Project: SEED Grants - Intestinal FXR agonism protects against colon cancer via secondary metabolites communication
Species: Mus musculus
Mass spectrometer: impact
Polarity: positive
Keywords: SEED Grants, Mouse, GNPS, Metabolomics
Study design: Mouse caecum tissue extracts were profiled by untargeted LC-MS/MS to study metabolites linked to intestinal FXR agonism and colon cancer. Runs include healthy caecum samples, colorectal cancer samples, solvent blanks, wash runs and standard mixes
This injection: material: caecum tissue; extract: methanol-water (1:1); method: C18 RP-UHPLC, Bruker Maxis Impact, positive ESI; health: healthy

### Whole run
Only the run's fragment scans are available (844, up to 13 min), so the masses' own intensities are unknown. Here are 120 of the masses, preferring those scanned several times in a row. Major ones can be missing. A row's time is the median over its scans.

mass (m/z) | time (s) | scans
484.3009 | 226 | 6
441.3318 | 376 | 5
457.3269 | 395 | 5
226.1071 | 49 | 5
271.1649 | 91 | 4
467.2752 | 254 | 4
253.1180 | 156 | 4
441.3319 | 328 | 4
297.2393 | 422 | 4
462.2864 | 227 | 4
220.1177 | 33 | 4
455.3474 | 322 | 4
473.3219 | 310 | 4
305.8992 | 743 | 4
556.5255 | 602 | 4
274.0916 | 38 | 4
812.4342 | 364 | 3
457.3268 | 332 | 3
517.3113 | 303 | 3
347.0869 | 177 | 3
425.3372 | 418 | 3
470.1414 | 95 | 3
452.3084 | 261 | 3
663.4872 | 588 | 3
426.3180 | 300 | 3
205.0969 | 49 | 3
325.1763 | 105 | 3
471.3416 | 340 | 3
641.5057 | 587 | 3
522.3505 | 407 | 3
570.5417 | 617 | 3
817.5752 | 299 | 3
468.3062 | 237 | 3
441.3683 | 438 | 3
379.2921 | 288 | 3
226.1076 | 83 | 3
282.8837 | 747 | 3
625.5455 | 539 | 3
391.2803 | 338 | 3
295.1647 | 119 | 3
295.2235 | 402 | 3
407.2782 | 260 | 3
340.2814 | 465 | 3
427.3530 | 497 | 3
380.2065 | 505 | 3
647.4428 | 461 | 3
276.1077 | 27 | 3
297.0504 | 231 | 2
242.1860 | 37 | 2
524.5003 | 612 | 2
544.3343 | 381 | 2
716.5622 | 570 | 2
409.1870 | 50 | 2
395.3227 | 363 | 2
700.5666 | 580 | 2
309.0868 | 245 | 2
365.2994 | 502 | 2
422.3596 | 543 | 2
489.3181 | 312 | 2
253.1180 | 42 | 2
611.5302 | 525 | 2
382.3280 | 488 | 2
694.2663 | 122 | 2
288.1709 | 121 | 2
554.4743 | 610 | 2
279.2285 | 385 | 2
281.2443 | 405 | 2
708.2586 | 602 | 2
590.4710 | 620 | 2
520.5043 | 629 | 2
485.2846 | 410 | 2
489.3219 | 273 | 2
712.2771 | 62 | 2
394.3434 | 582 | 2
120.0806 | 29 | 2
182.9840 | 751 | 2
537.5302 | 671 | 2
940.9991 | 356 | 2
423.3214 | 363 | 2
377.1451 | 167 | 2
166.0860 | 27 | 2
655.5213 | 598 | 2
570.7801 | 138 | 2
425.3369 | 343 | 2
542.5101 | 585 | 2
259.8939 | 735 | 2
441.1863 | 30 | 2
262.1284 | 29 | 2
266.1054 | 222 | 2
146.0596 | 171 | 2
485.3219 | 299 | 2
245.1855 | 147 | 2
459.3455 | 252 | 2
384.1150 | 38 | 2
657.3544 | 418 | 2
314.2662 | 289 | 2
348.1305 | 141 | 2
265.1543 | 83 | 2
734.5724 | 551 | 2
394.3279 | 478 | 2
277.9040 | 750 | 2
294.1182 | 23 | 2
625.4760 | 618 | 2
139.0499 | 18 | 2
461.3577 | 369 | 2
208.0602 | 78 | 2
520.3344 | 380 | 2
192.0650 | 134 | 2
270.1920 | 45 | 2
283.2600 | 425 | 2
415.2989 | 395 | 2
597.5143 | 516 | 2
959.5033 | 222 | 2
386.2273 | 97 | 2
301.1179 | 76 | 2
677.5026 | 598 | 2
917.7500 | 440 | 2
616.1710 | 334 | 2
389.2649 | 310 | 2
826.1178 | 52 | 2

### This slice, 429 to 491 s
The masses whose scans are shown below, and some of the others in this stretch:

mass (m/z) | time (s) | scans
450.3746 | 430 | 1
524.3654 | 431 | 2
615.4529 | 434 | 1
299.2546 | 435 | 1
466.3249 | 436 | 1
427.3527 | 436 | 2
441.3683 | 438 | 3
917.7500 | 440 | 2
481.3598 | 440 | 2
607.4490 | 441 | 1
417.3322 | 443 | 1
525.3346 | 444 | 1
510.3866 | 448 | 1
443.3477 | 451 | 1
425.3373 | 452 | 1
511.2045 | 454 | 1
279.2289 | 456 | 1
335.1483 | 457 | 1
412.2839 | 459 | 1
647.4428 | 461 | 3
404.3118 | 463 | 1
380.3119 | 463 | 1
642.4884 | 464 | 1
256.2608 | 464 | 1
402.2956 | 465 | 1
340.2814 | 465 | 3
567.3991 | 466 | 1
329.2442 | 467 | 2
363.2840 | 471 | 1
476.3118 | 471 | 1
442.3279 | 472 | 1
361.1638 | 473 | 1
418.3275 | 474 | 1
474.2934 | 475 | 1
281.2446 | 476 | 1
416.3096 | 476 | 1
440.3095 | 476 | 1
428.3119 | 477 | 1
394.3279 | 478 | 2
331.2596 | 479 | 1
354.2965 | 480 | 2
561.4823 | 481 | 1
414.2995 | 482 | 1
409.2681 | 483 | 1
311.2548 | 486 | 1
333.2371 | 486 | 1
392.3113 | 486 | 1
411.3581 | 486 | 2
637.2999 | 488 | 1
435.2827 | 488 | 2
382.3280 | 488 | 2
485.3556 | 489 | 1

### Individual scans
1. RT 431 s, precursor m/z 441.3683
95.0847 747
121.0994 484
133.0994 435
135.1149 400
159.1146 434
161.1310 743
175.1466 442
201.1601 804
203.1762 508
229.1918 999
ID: Assigned product ions: 229.1918 C17H25+, 203.1762 C15H23+, 161.1310 C12H17+, 95.0847 C7H11+. Ion formula C30H49O2+; adduct and structure open. Likely class: Prenol lipids.

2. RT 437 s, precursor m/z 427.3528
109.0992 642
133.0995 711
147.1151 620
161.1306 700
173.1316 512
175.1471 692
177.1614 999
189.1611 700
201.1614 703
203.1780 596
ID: Assigned product ions: 201.1614 C15H21+, 189.1611 C14H21+, 177.1614 C13H21+, 175.1471 C13H19+, 161.1306 C12H17+, 133.0995 C10H13+. Ion formula C29H47O2+; adduct and structure open.

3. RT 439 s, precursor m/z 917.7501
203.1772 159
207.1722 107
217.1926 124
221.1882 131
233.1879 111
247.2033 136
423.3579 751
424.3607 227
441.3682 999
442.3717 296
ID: Assigned product ions: 441.3682 C30H49O2+, 423.3579 C30H47O+, 247.2033 C17H27O+, 221.1882 C15H25O+, 217.1926 C16H25+, 203.1772 C15H23+. Ion formula C60H101O6+; adduct and structure open. Likely class: Prenol lipids.

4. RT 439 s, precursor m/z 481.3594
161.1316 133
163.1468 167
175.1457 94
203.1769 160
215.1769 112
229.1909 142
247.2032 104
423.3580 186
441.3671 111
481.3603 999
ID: Ion C30H50NaO3+, likely [M+Na]+ of C30H50O3; structure open.

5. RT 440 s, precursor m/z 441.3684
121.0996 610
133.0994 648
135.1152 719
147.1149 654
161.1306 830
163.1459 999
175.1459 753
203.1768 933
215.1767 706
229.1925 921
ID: Elutes with scan 4, and together they fit one molecule, C30H50O3, as [M+Na]+ there and [M+H-H2O]+ here. Going by this scan only: Level 2: Soyaspongenol C | C30H48O2 | [M+H]+ | CC1(C)C=CC2(C)CCC3(C)C(=CCC4C5(C)CCC(O)C(C)(CO)C5CCC43C)C2C1. (Prenol lipids)

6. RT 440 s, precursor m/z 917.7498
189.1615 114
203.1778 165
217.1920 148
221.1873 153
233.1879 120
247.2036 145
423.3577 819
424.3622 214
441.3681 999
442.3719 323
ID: Comes out with scan 4, and the two masses fit one molecule, C30H50O3, as [M+Na]+ there and [2M+H]+ here. The ion is then C60H101O6+.

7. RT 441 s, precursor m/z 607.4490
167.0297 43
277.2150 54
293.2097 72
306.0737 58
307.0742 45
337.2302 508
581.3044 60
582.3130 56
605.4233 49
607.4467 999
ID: Tentative composition C34H64NaO7+.

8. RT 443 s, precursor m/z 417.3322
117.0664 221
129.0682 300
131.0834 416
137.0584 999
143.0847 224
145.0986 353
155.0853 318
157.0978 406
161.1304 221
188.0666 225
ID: Assigned product ions: 137.0584 C8H9O2+, 131.0834 C10H11+. Tentative composition C27H45O3+.
Possible structures for C27H44O3 [M+H]+ (probability): Calcitriol, C=C1C(=CC=C2CCCC3(C)C2CCC3C(C)CCCC(C)(C)O)CC(O)CC1O (0.47) | Tacalcitol, C=C1C(=CC=C2CCCC3(C)C2CCC3C(C)CCC(O)C(C)C)CC(O)CC1O (0.05) | none of these (0.48)

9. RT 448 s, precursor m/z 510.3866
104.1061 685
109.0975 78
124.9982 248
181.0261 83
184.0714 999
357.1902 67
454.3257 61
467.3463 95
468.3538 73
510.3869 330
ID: Assigned ions: 184.0714 C5H15NO4P+, 124.9982 C2H6O4P+, 104.1061 C5H14NO+. Tentatively the lipid LPC O-18:0 (C26H56NO6P, [M+H]+).

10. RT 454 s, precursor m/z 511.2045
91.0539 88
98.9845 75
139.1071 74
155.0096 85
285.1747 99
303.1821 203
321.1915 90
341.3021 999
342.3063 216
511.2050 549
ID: Tentative composition C30H32NaO6+. This ion alone may not settle the call. Much of the strong signal is not assigned to this ion.

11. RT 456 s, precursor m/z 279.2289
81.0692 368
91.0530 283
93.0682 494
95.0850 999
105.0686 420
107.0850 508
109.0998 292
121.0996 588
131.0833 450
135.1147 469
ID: Ion formula C18H31O2+; adduct and structure open. This scan alone may not settle the call.

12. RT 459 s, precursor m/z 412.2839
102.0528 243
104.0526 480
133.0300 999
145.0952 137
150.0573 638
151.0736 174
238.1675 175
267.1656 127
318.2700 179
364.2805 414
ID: Fragment formulas: 364.2805 C22H38NO3+, 151.0736 C9H11O2+, 150.0573 C5H12NO2S+, 133.0300 C5H9O2S+, 104.0526 C4H10NS+, 102.0528 C4H8NO2+. Tentatively the lipid FA 18:2 amide of methionine (C23H41NO3S, [M+H]+).

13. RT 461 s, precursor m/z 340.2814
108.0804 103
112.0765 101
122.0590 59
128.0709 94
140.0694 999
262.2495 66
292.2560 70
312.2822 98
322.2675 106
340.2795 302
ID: Assigned product ions: 140.0694 C7H10NO2+, 112.0765 C6H10NO+, 108.0804 C7H10N+. Tentative composition C20H38NO3+.

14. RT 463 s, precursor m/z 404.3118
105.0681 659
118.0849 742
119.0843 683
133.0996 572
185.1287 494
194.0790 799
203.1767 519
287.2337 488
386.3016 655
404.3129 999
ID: Assigned product ions: 119.0843 C9H11+, 118.0849 C5H12NO2+. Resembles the [M+H]+ spectrum of FA 20:4 amide of alanine (m/z 376.2846); the precursor differs by +C2H4. (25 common, 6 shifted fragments) Likely C25H41NO3, observed as [M+H]+. The formula is firmer than the structure.

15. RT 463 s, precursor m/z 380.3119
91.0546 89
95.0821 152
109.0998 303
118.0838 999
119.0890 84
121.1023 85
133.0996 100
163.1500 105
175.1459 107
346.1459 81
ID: Peaks explained: 175.1459 C13H19+, 133.0996 C10H13+, 121.1023 C9H13+, 118.0838 C5H12NO2+, 109.0998 C8H13+, 91.0546 C7H7+. Tentatively the lipid FA 18:2 amide of valine (C23H41NO3, [M+H]+).

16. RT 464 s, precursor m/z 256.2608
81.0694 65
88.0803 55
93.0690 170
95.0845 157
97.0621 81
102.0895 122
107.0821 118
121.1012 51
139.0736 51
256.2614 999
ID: Tentative composition C16H34NO+. This scan alone may not settle the call.

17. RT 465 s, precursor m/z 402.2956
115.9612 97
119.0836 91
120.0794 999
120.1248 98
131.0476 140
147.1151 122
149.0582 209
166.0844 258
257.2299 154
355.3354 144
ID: Appears at about the same time as scan 15, and the two masses fit one molecule, C23H41NO3, as [M+H]+ there and [M+Na]+ here. From this scan alone: Peaks explained: 166.0844 C9H12NO2+, 149.0582 C9H9O2+, 120.0794 C8H10N+. Tentatively the lipid FA 16:1 amide of phenylalanine (C25H39NO3, [M+H]+).

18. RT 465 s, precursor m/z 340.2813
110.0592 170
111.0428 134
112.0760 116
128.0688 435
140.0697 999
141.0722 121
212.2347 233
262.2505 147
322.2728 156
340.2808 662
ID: Tentative composition C20H38NO3+. This scan alone may not settle the call.

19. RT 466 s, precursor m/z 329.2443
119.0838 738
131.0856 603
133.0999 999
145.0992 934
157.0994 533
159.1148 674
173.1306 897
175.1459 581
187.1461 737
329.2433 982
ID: Fragment formulas: 173.1306 C13H17+, 145.0992 C11H13+, 133.0999 C10H13+, 119.0838 C9H11+. Ion formula C22H33O2+; adduct and structure open.

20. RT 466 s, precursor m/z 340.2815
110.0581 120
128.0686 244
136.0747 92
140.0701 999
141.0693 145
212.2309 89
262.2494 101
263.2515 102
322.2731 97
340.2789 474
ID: Fragments: 140.0701 C7H10NO2+, 128.0686 C6H10NO2+. Tentative composition C20H38NO3+.

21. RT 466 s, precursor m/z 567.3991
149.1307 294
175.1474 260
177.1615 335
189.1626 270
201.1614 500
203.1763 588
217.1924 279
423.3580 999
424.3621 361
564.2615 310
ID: Assigned product ions: 423.3580 C30H47O+, 217.1924 C16H25+, 203.1763 C15H23+, 201.1614 C15H21+, 177.1615 C13H21+, 149.1307 C11H17+. Ion formula C36H55O5+; adduct and structure open. Likely class: Prenol lipids.

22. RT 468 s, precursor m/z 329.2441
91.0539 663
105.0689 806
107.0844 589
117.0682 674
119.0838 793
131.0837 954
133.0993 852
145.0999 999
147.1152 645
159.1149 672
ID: Peaks explained: 145.0999 C11H13+, 133.0993 C10H13+, 131.0837 C10H11+, 105.0689 C8H9+. Ion formula C22H33O2+; adduct and structure open.

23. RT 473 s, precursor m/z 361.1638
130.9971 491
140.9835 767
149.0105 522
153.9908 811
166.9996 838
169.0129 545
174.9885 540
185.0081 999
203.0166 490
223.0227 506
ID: Reads as metal adduct ion. This scan alone may not settle the call.

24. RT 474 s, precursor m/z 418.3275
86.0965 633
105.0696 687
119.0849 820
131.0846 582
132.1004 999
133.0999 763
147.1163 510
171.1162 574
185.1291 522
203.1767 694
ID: Assigned ions: 132.1004 C6H14NO2+, 119.0849 C9H11+. Lipid FA 20:4 amide of leucine (C26H43NO3, [M+H]+), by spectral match. Compound class: N-acyl amide.

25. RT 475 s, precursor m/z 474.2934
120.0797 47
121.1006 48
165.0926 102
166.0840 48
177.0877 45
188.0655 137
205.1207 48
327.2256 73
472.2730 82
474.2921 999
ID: Tentatively the lipid FA 20:4 amide of phenylalanine (C29H41NO3, [M+Na]+). This ion alone may not settle the call.

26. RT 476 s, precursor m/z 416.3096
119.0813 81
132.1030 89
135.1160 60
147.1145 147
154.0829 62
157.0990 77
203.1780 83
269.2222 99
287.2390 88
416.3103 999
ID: Probably FA 18:2 amide of leucine, C24H43NO3, as [M+Na]+. This ion alone may not settle the call.

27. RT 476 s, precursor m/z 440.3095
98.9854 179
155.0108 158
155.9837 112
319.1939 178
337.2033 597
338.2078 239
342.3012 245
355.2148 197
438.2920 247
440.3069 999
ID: Comes out with scan 24, and the two masses fit one molecule, C26H43NO3, as [M+H]+ there and [M+Na]+ here. Tentatively the lipid FA 20:4 amide of leucine (C26H43NO3, [M+Na]+). This ion alone may not settle the call.

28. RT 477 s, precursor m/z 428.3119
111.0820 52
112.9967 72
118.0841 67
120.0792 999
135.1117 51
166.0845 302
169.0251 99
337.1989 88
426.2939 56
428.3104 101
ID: Assigned ions: 166.0845 C9H12NO2+, 120.0792 C8H10N+, 118.0841 C5H12NO2+. Tentatively the lipid FA 18:2 amide of phenylalanine (C27H41NO3, [M+H]+).

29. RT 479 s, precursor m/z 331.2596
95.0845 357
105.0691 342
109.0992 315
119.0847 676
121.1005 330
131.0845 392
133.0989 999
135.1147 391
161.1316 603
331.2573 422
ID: Assigned product ions: 133.0989 C10H13+, 119.0847 C9H11+. Ion C22H35O2+, likely [M+H]+ of C22H34O2; structure open. Likely class: Fatty Acyls.

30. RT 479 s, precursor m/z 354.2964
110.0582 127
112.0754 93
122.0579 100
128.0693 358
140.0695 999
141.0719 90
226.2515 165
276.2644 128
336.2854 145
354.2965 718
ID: Assigned ions: 336.2854 C21H38NO2+, 276.2644 C19H34N+, 226.2515 C15H32N+, 140.0695 C7H10NO2+, 128.0693 C6H10NO2+, 110.0582 C6H8NO+. Ion formula C21H40NO3+; adduct and structure open.

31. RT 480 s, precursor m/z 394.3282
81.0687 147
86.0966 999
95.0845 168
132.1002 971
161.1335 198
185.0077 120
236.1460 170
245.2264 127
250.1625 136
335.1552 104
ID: Appears at about the same time as scan 26, and together they fit one molecule, C24H43NO3, as [M+Na]+ there and [M+H]+ here. Assigned ions: 132.1002 C6H14NO2+, 86.0966 C5H12N+. Tentatively the lipid FA 18:2 amide of leucine (C24H43NO3, [M+H]+).

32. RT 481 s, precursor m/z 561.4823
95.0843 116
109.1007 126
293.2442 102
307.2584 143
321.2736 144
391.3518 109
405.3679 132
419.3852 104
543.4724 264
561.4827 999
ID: Tentative composition C36H65O4+. This scan alone may not settle the call.

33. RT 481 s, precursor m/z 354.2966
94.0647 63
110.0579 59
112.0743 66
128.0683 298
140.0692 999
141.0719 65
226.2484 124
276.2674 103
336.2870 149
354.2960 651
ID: Peaks explained: 140.0692 C7H10NO2+, 128.0683 C6H10NO2+. Ion formula C21H40NO3+; adduct and structure open.

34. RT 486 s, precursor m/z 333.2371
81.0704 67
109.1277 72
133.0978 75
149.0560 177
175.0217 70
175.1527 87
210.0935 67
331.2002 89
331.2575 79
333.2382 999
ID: Ion formula C19H34NaO3+; adduct and structure open. This ion alone may not settle the call.

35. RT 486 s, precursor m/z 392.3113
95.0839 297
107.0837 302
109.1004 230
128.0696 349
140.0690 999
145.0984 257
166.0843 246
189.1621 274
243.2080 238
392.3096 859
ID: Ion formula C24H42NO3+; adduct and structure open. This scan alone may not settle the call.

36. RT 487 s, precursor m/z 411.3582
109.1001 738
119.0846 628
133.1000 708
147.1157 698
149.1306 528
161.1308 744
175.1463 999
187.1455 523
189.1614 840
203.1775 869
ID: Fragment formulas: 203.1775 C15H23+, 189.1614 C14H21+, 175.1463 C13H19+. Ion C29H47O+, likely [M+H]+ of C29H46O; structure open.
Possible structures for C29H46O [M+H]+ (probability): CC1(C)CCC2CCC3(C)C(=CCC4C5(C)CCC(=O)C(C)(C)C5CCC43C)C2C1 (0.29) | CC1CCC2(C)CCC3(C)C(=CCC4C5(C)CCC(=O)C(C)C5CCC43C)C2C1C (0.03) | none of these (0.68)

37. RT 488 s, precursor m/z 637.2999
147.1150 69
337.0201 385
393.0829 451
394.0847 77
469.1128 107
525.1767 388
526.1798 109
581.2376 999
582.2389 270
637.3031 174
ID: Fragments: 581.2376 C29H43O8P2+, 393.0829 C15H23O8P2+. Tentative composition C33H51O8P2+.
Possible structures for C33H50O8P2 [M+H]+ (probability): CC(C)(C)c1ccc(OP2(=O)OCC3(CO2)COP(=O)(Oc2ccc(C(C)(C)C)cc2C(C)(C)C)OC3)c(C(C)(C)C)c1 (0.47) | none of these (0.53)

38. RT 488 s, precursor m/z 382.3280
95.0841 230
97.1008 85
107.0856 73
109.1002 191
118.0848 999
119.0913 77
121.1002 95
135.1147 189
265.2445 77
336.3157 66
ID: Fragments: 135.1147 C10H15+, 118.0848 C5H12NO2+, 109.1002 C8H13+, 95.0841 C7H11+. Tentatively the lipid FA 18:1 amide of norvaline (C23H43NO3, [M+H]+).

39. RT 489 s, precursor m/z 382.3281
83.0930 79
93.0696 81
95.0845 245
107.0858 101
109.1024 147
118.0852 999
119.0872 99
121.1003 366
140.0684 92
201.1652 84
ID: Peaks explained: 121.1003 C9H13+, 118.0852 C5H12NO2+. Ion C23H44NO3+, likely [M+H]+ of C23H43NO3; structure open. Likely class: Carboxylic acids and derivatives.

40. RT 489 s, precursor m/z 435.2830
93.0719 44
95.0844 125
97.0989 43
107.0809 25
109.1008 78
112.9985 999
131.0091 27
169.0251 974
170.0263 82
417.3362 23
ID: Ion C22H44O6P+, likely [M+H]+ of C22H43O6P; structure open.
Possible structures for C22H43O6P [M+H]+ (probability): CCCCCCCCC=CCCCCCCC=COCC(O)COP(=O)(O)OC (in silico) (0.15) | none of these (0.85)

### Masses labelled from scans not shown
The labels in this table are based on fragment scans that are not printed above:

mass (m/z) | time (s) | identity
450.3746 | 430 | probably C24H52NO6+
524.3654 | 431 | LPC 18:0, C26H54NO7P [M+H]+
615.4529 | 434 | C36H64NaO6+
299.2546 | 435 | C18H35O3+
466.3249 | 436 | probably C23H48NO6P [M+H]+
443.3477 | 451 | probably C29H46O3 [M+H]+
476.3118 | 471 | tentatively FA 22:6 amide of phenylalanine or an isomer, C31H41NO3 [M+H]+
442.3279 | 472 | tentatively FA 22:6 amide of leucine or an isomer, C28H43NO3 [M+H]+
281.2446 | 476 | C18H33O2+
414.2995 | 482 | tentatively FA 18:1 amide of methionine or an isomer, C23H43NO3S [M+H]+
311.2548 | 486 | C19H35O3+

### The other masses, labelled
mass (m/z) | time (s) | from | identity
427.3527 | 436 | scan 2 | C29H47O2+
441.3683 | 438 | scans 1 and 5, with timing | putatively Soyaspongenol C, C30H48O2 [M+H]+, though it may just be [M+H-H2O]+ of the molecule that gives 481.3598 (C30H50O3)
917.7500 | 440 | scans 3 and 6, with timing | probably [2M+H]+ of the molecule that gives 481.3598 (C30H50O3)
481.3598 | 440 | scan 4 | probably C30H50O3 [M+Na]+
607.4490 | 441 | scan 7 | tentatively C34H64NaO7+
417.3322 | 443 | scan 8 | tentatively C27H45O3+
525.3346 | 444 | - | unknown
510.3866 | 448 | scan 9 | tentatively LPC O-18:0, C26H56NO6P [M+H]+
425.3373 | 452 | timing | probably [M+H-H2O]+ of the molecule that gives 443.3477 (C29H46O3)
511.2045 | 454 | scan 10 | tentatively C30H32NaO6+ (the spectrum may be mixed)
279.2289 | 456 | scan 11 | probably C18H31O2+
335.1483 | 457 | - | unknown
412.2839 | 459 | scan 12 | tentatively FA 18:2 amide of methionine, C23H41NO3S [M+H]+
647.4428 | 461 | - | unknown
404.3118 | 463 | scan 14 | probably C25H41NO3 [M+H]+
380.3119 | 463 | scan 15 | tentatively FA 18:2 amide of valine, C23H41NO3 [M+H]+
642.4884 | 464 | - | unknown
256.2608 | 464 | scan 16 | tentatively C16H34NO+
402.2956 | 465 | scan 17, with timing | tentatively FA 16:1 amide of phenylalanine, C25H39NO3 [M+H]+, though it may just be [M+Na]+ of the molecule that gives 380.3119 (tentatively FA 18:2 amide of valine)
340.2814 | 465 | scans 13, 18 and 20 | tentatively C20H38NO3+
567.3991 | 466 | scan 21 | C36H55O5+
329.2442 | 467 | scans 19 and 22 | C22H33O2+
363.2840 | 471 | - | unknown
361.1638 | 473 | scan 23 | probably a metal adduct ion
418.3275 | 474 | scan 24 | putatively FA 20:4 amide of leucine, C26H43NO3 [M+H]+
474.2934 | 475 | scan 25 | tentatively FA 20:4 amide of phenylalanine, C29H41NO3 [M+Na]+
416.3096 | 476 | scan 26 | likely FA 18:2 amide of leucine, C24H43NO3 [M+Na]+
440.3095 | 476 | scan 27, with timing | probably [M+Na]+ of the molecule that gives 418.3275 (putatively FA 20:4 amide of leucine)
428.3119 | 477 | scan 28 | tentatively FA 18:2 amide of phenylalanine, C27H41NO3 [M+H]+
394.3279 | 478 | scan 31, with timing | probably [M+H]+ of the molecule that gives 416.3096 (likely FA 18:2 amide of leucine)
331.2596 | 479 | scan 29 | probably C22H34O2 [M+H]+
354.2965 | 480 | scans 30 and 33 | C21H40NO3+
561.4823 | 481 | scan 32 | tentatively C36H65O4+
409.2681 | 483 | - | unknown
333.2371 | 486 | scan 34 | probably C19H34NaO3+
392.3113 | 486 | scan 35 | probably C24H42NO3+
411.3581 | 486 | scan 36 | probably C29H46O [M+H]+
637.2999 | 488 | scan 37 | tentatively C33H51O8P2+
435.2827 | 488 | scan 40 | probably C22H43O6P [M+H]+
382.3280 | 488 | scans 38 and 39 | tentatively FA 18:1 amide of norvaline, C23H43NO3 [M+H]+
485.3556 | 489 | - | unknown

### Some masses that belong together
- At 440 s, 2 masses probably come from one molecule, C30H50O3: 481.3598 [M+Na]+ and 917.7500 [2M+H]+.
- At 451 s, 2 masses probably come from one molecule, C29H46O3: 443.3477 [M+H]+ and 425.3373 [M+H-H2O]+.
- At 474 s, 2 masses probably come from one molecule, putatively FA 20:4 amide of leucine (C26H43NO3): 418.3275 [M+H]+ and 440.3095 [M+Na]+.
- At 476 s, 2 masses probably come from one molecule, likely FA 18:2 amide of leucine (C24H43NO3): 416.3096 [M+Na]+ and 394.3279 [M+H]+.